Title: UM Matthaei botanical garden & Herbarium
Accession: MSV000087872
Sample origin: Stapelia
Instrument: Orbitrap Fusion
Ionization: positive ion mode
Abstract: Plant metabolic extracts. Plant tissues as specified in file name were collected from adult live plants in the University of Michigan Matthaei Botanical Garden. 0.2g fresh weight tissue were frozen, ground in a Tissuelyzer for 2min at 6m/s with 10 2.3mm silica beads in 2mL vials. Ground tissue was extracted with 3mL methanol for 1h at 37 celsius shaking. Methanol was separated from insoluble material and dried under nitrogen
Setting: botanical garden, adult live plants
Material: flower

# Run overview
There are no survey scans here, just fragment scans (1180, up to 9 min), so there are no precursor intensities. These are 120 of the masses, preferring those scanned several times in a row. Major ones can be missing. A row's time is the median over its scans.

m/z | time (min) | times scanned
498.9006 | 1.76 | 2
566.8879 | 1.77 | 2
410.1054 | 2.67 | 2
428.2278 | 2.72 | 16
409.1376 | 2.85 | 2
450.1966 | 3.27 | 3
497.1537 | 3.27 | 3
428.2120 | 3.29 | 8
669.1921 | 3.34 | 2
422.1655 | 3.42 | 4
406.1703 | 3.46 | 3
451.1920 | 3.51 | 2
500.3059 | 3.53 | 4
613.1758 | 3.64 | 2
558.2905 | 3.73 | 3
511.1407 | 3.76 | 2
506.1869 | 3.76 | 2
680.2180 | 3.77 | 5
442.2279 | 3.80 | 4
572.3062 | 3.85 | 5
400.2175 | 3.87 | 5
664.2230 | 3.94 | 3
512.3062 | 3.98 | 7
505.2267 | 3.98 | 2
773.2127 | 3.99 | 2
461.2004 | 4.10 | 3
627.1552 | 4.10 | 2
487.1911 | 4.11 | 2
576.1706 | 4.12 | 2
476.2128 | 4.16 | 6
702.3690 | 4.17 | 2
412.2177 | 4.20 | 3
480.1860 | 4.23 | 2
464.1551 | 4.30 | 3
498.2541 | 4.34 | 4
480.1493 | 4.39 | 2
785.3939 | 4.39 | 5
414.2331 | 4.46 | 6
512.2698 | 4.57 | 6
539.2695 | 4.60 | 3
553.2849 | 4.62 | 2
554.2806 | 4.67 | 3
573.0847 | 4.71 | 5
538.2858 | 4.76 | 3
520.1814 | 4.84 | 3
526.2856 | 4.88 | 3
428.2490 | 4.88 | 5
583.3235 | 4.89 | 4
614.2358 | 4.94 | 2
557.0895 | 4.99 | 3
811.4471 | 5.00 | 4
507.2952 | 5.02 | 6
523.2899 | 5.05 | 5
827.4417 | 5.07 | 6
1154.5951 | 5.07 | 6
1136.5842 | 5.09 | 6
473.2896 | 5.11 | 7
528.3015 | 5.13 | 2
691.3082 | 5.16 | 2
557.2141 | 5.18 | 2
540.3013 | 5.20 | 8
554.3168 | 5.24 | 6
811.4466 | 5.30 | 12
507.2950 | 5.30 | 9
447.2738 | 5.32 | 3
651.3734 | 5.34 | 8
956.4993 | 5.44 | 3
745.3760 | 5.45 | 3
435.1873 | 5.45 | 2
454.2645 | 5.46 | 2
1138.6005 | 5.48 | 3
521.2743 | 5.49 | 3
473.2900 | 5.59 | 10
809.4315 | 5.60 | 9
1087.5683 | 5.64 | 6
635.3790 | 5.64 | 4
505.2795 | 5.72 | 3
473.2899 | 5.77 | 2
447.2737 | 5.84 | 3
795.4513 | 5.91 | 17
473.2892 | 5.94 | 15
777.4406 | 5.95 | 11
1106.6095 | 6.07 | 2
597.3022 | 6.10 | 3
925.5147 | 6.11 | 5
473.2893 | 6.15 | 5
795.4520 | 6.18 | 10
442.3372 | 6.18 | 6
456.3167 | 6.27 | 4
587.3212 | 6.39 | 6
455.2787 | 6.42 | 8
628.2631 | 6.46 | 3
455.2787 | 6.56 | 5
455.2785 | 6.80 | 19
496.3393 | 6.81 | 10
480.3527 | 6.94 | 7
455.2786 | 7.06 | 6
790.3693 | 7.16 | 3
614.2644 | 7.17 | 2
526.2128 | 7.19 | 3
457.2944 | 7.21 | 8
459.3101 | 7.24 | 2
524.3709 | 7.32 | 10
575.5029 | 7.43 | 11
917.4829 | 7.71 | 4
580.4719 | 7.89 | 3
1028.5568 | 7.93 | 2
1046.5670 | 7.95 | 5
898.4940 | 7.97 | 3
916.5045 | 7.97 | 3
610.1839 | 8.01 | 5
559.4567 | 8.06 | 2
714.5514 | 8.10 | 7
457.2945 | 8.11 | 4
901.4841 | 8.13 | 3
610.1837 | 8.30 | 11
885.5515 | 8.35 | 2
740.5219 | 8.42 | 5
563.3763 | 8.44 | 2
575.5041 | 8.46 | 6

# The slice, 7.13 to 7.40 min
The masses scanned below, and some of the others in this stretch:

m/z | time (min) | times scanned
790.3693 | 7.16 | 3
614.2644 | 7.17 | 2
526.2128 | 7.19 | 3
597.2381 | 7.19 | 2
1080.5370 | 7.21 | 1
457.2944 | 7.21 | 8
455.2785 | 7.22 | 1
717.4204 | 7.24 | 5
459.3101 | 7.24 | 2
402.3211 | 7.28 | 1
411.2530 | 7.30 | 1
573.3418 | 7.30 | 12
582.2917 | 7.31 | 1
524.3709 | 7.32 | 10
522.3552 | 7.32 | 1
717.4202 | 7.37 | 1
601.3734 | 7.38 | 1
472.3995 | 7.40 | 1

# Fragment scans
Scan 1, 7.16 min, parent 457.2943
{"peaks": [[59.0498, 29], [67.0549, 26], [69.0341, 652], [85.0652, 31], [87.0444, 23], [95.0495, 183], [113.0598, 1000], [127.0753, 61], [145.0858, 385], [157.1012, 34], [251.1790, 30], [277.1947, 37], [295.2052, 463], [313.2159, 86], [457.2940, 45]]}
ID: Ion formula C28H41O5+; adduct and structure open. Class: Steroids and steroid derivatives.
Fragment ions:
  m/z 457.2940 precursor
  m/z 313.2159 C21H29O2+ loss of C7H12O3
  m/z 295.2052 C21H27O+ loss of C7H14O4
  m/z 145.0858 C7H13O3+
  m/z 127.0753 C7H11O2+
  m/z 113.0598 C6H9O2+
  m/z 95.0495 C6H7O+
  m/z 69.0341 C4H5O+

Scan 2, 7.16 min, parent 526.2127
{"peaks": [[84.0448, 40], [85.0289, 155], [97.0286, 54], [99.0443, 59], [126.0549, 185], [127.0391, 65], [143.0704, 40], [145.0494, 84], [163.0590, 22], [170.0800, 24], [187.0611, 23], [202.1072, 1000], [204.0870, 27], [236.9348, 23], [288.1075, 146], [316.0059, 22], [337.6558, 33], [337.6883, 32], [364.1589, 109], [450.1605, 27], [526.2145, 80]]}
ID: Best ion formula, uncertain: C21H36NO14+.
Fragment ions:
  m/z 526.2145 precursor
  m/z 364.1589 C15H26NO9+ loss of C6H10O5
  m/z 288.1075 C12H18NO7+
  m/z 202.1072 C9H16NO4+
  m/z 145.0494 C6H9O4+
  m/z 127.0391 C6H7O3+
  m/z 126.0549 C6H8NO2+
  m/z 99.0443 C5H7O2+
  m/z 97.0286 C5H5O2+
  m/z 85.0289 C4H5O2+

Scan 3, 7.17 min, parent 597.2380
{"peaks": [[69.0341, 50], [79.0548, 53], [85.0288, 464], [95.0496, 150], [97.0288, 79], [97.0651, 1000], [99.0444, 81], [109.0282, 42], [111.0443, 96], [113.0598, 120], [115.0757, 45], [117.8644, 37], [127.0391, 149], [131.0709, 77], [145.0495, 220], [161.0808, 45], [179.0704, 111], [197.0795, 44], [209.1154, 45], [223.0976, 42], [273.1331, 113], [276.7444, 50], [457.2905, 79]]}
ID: Neutral losses: C12H20O10 to 273.1331. Fragments with one fitting formula: 131.0709 C6H11O3+, 127.0391 C6H7O3+, 113.0598 C6H9O2+, 111.0443 C6H7O2+, 99.0444 C5H7O2+, 97.0651 C6H9O+, 97.0288 C5H5O2+, 95.0496 C6H7O+, 85.0288 C4H5O2+, 79.0548 C6H7+, 69.0341 C4H5O+. No confident formula. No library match.

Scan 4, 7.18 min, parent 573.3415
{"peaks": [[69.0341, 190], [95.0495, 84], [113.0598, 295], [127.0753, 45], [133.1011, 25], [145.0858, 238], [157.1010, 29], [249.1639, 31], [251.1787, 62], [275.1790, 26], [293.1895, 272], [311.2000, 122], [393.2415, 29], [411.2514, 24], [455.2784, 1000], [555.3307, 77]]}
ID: Ion formula C33H49O8+; adduct and structure open.
Fragment ions:
  m/z 555.3307 C33H47O7+ loss of H2O
  m/z 455.2784 C28H39O5+ loss of C5H10O3
  m/z 311.2000 C21H27O2+
  m/z 293.1895 C21H25O+
  m/z 251.1787 C19H23+
  m/z 145.0858 C7H13O3+
  m/z 127.0753 C7H11O2+
  m/z 113.0598 C6H9O2+
  m/z 95.0495 C6H7O+
  m/z 69.0341 C4H5O+

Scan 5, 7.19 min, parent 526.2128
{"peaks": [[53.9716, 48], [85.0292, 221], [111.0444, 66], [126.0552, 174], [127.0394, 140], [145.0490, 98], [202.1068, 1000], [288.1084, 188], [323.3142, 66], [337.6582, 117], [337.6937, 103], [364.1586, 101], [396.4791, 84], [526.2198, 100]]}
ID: Best ion formula, uncertain: C21H36NO14+.
Fragment ions:
  m/z 526.2198 precursor
  m/z 288.1084 C12H18NO7+
  m/z 202.1068 C9H16NO4+
  m/z 145.0490 C6H9O4+
  m/z 127.0394 C6H7O3+
  m/z 126.0552 C6H8NO2+
  m/z 111.0444 C6H7O2+
  m/z 85.0292 C4H5O2+

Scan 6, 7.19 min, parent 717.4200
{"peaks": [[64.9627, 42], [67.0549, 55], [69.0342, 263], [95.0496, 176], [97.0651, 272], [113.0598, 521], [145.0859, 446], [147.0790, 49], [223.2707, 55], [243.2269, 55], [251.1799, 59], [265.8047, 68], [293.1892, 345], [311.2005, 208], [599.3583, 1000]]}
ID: Best ion formula, uncertain: C40H61O11+. Class: Steroids and steroid derivatives.
Fragment ions:
  m/z 599.3583 C35H51O8+ loss of C5H10O3
  m/z 311.2005 C21H27O2+
  m/z 293.1892 C21H25O+
  m/z 251.1799 C19H23+
  m/z 145.0859 C7H13O3+
  m/z 113.0598 C6H9O2+
  m/z 97.0651 C6H9O+
  m/z 95.0496 C6H7O+
  m/z 69.0342 C4H5O+
  m/z 67.0549 C5H7+

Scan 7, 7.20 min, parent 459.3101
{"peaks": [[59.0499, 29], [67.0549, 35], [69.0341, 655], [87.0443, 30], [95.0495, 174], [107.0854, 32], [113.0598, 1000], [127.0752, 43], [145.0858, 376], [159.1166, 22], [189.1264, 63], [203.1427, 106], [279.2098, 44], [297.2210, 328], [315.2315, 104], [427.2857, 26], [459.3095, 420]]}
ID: Ion formula C28H43O5+; adduct and structure open.
Fragment ions:
  m/z 459.3095 precursor
  m/z 315.2315 C21H31O2+ loss of C7H12O3
  m/z 297.2210 C21H29O+ loss of C7H14O4
  m/z 279.2098 C21H27+ loss of C7H16O5
  m/z 203.1427 C14H19O+
  m/z 145.0858 C7H13O3+
  m/z 127.0752 C7H11O2+
  m/z 113.0598 C6H9O2+
  m/z 95.0495 C6H7O+
  m/z 69.0341 C4H5O+

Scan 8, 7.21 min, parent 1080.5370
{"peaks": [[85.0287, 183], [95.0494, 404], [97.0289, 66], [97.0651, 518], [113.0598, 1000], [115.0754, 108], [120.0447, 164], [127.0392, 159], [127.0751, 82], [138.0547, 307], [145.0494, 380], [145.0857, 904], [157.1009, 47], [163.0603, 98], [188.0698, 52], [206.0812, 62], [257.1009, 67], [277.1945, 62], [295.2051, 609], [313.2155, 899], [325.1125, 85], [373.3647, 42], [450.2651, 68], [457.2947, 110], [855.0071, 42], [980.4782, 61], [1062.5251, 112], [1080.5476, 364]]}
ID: Neutral losses: H2O to 1062.5251. Fragments with one fitting formula: 127.0392 C6H7O3+, 113.0598 C6H9O2+, 97.0651 C6H9O+, 97.0289 C5H5O2+, 95.0494 C6H7O+, 85.0287 C4H5O2+. No confident formula. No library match.

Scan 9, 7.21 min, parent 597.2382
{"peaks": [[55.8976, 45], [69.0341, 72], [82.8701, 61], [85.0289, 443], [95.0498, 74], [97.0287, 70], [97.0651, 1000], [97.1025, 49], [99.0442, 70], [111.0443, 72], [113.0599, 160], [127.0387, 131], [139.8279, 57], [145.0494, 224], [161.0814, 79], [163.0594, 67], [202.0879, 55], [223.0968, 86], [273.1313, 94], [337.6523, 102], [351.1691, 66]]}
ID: Fragments with one fitting formula: 113.0599 C6H9O2+, 111.0443 C6H7O2+, 99.0442 C5H7O2+, 97.0651 C6H9O+, 97.0287 C5H5O2+, 95.0498 C6H7O+, 85.0289 C4H5O2+, 69.0341 C4H5O+. No confident formula. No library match.

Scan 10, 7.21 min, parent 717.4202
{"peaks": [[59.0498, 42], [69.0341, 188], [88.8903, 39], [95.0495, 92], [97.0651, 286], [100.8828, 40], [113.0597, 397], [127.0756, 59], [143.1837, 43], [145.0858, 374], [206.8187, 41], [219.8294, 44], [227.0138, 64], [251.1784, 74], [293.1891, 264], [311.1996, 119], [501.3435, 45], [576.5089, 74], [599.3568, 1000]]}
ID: Best ion formula, uncertain: C40H61O11+.
Fragment ions:
  m/z 599.3568 C35H51O8+ loss of C5H10O3
  m/z 501.3435 C27H49O8+
  m/z 311.1996 C21H27O2+
  m/z 293.1891 C21H25O+
  m/z 251.1784 C19H23+
  m/z 145.0858 C7H13O3+
  m/z 127.0756 C7H11O2+
  m/z 113.0597 C6H9O2+
  m/z 97.0651 C6H9O+
  m/z 95.0495 C6H7O+
  m/z 69.0341 C4H5O+
  m/z 59.0498 C3H7O+

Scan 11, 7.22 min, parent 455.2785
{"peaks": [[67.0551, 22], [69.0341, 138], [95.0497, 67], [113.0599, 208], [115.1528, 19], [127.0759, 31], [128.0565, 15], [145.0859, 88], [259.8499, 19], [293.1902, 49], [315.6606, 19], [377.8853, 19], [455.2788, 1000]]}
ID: Best ion formula, uncertain: C28H39O5+.
Fragment ions:
  m/z 455.2788 precursor
  m/z 293.1902 C21H25O+ loss of C7H14O4
  m/z 145.0859 C7H13O3+
  m/z 127.0759 C7H11O2+
  m/z 113.0599 C6H9O2+
  m/z 95.0497 C6H7O+
  m/z 69.0341 C4H5O+
  m/z 67.0551 C5H7+

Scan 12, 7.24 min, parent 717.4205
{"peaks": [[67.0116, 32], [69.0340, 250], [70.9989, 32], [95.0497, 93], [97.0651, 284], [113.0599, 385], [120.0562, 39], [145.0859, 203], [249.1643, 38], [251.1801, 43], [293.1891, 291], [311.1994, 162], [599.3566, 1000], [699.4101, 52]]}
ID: Best ion formula, uncertain: C40H61O11+.
Fragment ions:
  m/z 699.4101 C40H59O10+ loss of H2O
  m/z 599.3566 C35H51O8+ loss of C5H10O3
  m/z 311.1994 C21H27O2+
  m/z 293.1891 C21H25O+
  m/z 251.1801 C19H23+
  m/z 145.0859 C7H13O3+
  m/z 113.0599 C6H9O2+
  m/z 97.0651 C6H9O+
  m/z 95.0497 C6H7O+
  m/z 69.0340 C4H5O+

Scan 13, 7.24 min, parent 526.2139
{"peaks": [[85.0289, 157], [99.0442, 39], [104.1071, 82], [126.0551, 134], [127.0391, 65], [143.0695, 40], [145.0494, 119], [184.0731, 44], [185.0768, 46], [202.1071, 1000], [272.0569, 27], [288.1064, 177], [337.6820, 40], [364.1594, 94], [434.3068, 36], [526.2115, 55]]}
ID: Best ion formula, uncertain: C21H36NO14+.
Fragment ions:
  m/z 526.2115 precursor
  m/z 364.1594 C15H26NO9+ loss of C6H10O5
  m/z 202.1071 C9H16NO4+
  m/z 145.0494 C6H9O4+
  m/z 143.0695 C7H11O3+
  m/z 127.0391 C6H7O3+
  m/z 126.0551 C6H8NO2+
  m/z 104.1071 C5H14NO+
  m/z 85.0289 C4H5O2+

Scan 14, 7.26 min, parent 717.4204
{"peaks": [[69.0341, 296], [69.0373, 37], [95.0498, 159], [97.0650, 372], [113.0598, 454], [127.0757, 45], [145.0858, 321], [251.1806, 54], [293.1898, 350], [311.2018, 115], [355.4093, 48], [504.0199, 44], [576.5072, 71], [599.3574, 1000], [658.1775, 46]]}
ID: Best ion formula, uncertain: C40H61O11+.
Fragment ions:
  m/z 599.3574 C35H51O8+ loss of C5H10O3
  m/z 311.2018 C21H27O2+
  m/z 293.1898 C21H25O+
  m/z 251.1806 C19H23+
  m/z 145.0858 C7H13O3+
  m/z 127.0757 C7H11O2+
  m/z 113.0598 C6H9O2+
  m/z 97.0650 C6H9O+
  m/z 95.0498 C6H7O+
  m/z 69.0341 C4H5O+

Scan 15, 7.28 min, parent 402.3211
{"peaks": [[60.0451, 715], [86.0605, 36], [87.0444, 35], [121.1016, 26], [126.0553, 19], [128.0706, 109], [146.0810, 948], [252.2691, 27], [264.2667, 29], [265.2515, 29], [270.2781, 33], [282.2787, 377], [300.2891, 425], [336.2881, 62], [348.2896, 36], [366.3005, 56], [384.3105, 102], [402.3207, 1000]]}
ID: Best ion formula, uncertain: C22H44NO5+.
Fragment ions:
  m/z 402.3207 precursor
  m/z 384.3105 C22H42NO4+ loss of H2O
  m/z 366.3005 C22H40NO3+ loss of 2 H2O
  m/z 300.2891 C18H38NO2+ loss of C4H6O3
  m/z 282.2787 C18H36NO+ loss of C4H8O4
  m/z 146.0810 C6H12NO3+
  m/z 128.0706 C6H10NO2+
  m/z 60.0451 C2H6NO+

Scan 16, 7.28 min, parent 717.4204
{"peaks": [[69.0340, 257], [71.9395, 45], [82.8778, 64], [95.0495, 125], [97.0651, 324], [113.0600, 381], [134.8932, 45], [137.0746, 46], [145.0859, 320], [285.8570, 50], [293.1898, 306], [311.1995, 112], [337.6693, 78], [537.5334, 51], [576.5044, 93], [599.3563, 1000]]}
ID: Best ion formula, uncertain: C40H61O11+. Class: Steroids and steroid derivatives.
Fragment ions:
  m/z 599.3563 C35H51O8+ loss of C5H10O3
  m/z 311.1995 C21H27O2+
  m/z 293.1898 C21H25O+
  m/z 145.0859 C7H13O3+
  m/z 113.0600 C6H9O2+
  m/z 97.0651 C6H9O+
  m/z 95.0495 C6H7O+
  m/z 69.0340 C4H5O+

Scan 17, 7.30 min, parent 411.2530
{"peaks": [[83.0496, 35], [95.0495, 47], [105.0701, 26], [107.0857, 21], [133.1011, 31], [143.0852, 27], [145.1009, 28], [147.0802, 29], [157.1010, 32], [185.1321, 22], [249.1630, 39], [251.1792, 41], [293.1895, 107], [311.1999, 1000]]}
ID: Best ion formula, uncertain: C26H35O4+.
Fragment ions:
  m/z 311.1999 C21H27O2+ loss of C5H8O2
  m/z 293.1895 C21H25O+ loss of C5H10O3
  m/z 251.1792 C19H23+ loss of C7H12O4
  m/z 95.0495 C6H7O+

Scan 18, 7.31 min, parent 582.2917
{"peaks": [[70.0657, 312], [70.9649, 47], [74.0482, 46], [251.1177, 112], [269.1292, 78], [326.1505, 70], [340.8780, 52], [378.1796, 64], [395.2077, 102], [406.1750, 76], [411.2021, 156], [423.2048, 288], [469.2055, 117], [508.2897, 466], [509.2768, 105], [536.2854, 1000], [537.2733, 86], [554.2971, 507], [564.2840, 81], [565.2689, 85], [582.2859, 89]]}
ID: Best ion formula, uncertain: C30H40N5O7+.
Fragment ions:
  m/z 582.2859 precursor
  m/z 565.2689 C30H37N4O7+ loss of NH3
  m/z 564.2840 C30H38N5O6+ loss of H2O
  m/z 554.2971 C29H40N5O6+ loss of CO
  m/z 537.2733 C29H37N4O6+ loss of CH3NO
  m/z 536.2854 C29H38N5O5+ loss of CH2O2
  m/z 509.2768 C28H37N4O5+ loss of C2H3NO2
  m/z 411.2021 C22H27N4O4+ loss of C8H13NO3
  m/z 406.1750 C23H24N3O4+ loss of C7H16N2O3
  m/z 326.1505 C18H20N3O3+
  m/z 269.1292 C16H17N2O2+
  m/z 251.1177 C16H15N2O+
  m/z 70.0657 C4H8N+

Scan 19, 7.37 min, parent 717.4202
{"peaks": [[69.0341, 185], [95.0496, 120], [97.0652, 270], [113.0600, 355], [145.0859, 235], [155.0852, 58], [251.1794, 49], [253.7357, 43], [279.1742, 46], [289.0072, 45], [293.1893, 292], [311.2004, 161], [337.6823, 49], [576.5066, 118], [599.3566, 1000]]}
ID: Best ion formula, uncertain: C40H61O11+.
Fragment ions:
  m/z 599.3566 C35H51O8+ loss of C5H10O3
  m/z 311.2004 C21H27O2+
  m/z 293.1893 C21H25O+
  m/z 279.1742 C20H23O+
  m/z 251.1794 C19H23+
  m/z 155.0852 C12H11+
  m/z 145.0859 C7H13O3+
  m/z 113.0600 C6H9O2+
  m/z 97.0652 C6H9O+
  m/z 95.0496 C6H7O+
  m/z 69.0341 C4H5O+

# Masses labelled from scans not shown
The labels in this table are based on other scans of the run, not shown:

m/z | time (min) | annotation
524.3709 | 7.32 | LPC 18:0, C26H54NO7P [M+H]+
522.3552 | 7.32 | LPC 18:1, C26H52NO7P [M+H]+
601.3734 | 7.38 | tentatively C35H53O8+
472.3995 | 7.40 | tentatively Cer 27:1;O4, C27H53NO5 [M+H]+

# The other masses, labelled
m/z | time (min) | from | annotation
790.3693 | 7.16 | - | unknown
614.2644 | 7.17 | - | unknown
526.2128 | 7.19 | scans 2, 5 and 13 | tentatively C21H36NO14+
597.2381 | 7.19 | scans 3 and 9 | unknown
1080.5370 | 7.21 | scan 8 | unknown
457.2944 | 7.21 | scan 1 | C28H41O5+
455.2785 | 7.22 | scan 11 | tentatively C28H39O5+
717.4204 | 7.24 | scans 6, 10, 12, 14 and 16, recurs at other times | tentatively C40H61O11+ (perhaps background, or a peak's tail)
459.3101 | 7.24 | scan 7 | C28H43O5+
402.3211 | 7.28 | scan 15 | tentatively C22H44NO5+
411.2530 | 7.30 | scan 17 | tentatively C26H35O4+
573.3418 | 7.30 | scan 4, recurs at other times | C33H49O8+ (perhaps background, or a peak's tail)
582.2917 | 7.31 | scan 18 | tentatively C30H40N5O7+
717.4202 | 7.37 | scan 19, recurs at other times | tentatively C40H61O11+ (perhaps background, or a peak's tail)